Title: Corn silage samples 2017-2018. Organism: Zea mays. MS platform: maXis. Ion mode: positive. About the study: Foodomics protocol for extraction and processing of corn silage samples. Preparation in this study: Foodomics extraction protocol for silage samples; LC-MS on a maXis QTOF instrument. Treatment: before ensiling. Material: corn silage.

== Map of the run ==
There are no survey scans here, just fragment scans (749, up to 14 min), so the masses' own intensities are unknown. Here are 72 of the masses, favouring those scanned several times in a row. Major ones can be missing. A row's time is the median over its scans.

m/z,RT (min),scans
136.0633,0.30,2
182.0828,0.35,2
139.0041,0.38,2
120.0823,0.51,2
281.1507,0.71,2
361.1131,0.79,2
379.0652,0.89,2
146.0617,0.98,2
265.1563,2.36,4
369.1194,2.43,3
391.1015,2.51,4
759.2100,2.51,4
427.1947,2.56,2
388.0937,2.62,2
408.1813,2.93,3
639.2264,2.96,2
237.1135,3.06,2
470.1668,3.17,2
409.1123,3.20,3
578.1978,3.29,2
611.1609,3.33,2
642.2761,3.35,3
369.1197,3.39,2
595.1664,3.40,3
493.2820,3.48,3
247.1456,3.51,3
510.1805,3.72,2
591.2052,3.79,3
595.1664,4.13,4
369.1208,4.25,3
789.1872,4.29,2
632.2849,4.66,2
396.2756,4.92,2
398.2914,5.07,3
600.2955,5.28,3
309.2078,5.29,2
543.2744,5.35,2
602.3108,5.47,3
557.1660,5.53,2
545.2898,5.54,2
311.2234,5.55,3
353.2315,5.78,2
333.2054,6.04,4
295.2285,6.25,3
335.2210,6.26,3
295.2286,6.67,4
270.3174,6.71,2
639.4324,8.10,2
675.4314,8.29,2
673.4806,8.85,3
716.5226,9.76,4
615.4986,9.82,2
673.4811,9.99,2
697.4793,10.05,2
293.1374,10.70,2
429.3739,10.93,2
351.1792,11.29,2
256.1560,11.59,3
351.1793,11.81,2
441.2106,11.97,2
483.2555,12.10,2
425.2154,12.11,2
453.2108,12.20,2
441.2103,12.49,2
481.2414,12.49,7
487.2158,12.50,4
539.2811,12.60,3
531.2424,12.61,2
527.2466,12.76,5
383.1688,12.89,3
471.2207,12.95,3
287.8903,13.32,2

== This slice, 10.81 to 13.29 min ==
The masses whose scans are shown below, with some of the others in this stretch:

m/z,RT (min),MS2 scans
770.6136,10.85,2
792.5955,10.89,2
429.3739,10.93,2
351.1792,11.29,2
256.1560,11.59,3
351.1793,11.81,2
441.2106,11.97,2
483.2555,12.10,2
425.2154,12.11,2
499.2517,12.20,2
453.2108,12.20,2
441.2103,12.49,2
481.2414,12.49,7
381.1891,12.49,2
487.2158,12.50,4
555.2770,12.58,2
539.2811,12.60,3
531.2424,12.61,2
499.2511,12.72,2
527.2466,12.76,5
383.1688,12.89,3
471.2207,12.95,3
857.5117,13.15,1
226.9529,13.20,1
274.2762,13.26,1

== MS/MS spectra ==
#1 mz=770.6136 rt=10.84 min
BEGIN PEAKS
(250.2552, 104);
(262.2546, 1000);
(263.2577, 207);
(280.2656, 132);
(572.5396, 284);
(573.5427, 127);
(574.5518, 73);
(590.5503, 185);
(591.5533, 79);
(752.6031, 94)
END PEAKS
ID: [M+H]+ of HexCer 38:2;O3, C44H83NO9. Confidence 0.98.
Annotated peaks: 250.2552: C17H32N+; 262.2546: C18H32N+; 280.2656: C18H34NO+; 752.6031: C44H82NO8+ (H2O lost)

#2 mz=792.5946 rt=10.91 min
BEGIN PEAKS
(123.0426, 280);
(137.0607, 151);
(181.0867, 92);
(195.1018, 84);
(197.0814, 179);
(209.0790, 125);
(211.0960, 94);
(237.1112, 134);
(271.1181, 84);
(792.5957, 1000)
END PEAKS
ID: Comes out with scan 1, and the two masses fit one molecule, C44H83NO9, as [M+H]+ there and [M+Na]+ here. Tentatively the lipid HexCer 38:2;O3 (C44H83NO9, [M+Na]+). Another ion of the same compound would help confirm this. Confidence 0.69.
Annotated peaks: 211.0960: C9H16NaO4+; 237.1112: C11H18NaO4+; 792.5957: C44H83NNaO9+ (precursor)

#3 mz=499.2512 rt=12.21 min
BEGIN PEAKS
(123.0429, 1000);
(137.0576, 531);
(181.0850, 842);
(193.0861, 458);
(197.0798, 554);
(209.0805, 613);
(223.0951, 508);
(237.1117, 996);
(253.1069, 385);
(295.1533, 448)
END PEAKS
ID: Tentative formulas, best first: C23H40NaO10+ 0.09.

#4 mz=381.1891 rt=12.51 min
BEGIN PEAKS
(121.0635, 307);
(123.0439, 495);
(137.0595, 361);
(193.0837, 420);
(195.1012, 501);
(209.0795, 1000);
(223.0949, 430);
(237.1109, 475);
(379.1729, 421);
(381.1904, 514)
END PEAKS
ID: Ion C18H30NaO7+, likely [M+Na]+ of C18H30O7; structure open. A better scan would help confirm this. Confidence 0.84.
Annotated peaks: 121.0635: C6H10NaO+; 193.0837: C9H14NaO3+ (C9H16O4 lost); 195.1012: C9H16NaO3+ (C9H14O4 lost); 223.0949: C10H16NaO4+ (C8H14O3 lost); 237.1109: C11H18NaO4+ (C7H12O3 lost); 381.1904: C18H30NaO7+ (precursor)

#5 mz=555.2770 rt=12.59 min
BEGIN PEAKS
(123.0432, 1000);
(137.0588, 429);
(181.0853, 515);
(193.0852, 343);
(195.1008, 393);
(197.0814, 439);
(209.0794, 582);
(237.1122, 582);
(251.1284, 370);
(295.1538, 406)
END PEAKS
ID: Tentative formulas, best first: C26H44NaO11+ 0.09.

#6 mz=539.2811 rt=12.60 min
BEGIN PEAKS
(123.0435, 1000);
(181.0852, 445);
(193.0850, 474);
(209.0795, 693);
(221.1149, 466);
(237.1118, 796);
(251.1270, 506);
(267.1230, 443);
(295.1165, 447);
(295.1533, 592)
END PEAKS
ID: Tentative formulas, best first: C27H43N2O7S+ 0.10.

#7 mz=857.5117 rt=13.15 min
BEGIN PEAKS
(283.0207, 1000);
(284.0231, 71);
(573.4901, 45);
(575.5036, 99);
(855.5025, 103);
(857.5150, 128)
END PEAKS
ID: Likely the lipid PI 34:2 (C43H79O13P, [M+Na]+). Confidence 0.71.

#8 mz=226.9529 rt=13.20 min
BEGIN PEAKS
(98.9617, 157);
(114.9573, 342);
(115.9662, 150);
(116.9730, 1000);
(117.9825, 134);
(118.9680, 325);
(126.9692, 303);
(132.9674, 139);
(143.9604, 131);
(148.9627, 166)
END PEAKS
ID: Reads as salt cluster ion. Confidence 0.80.

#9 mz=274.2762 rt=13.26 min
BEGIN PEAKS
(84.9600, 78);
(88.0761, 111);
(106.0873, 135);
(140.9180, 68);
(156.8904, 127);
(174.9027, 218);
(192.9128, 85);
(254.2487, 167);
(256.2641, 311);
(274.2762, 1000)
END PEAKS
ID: Best ion formula, uncertain: C16H36NO2+.

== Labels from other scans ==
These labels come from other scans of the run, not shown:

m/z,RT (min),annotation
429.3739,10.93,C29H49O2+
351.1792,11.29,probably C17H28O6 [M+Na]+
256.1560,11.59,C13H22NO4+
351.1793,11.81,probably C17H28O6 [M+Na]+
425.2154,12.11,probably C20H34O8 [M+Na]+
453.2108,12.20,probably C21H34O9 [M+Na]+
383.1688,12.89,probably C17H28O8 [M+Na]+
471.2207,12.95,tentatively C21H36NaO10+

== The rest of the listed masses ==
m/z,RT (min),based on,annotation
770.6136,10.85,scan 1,"HexCer 38:2;O3, C44H83NO9 [M+H]+"
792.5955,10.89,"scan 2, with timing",probably [M+Na]+ of the molecule that gives 770.6136 (HexCer 38:2;O3)
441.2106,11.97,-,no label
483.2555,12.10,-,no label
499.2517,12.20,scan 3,no label
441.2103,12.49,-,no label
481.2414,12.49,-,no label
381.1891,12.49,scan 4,probably C18H30O7 [M+Na]+
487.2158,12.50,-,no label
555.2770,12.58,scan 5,no label
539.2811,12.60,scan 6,no label
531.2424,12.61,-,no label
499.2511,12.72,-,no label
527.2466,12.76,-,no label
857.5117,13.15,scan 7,"likely PI 34:2, C43H79O13P [M+Na]+"
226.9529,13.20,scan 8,probably a salt cluster ion
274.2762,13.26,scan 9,tentatively C16H36NO2+

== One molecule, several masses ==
- At 10.85 min, 2 masses probably come from one molecule, HexCer 38:2;O3 (C44H83NO9): 770.6136 [M+H]+ and 792.5955 [M+Na]+.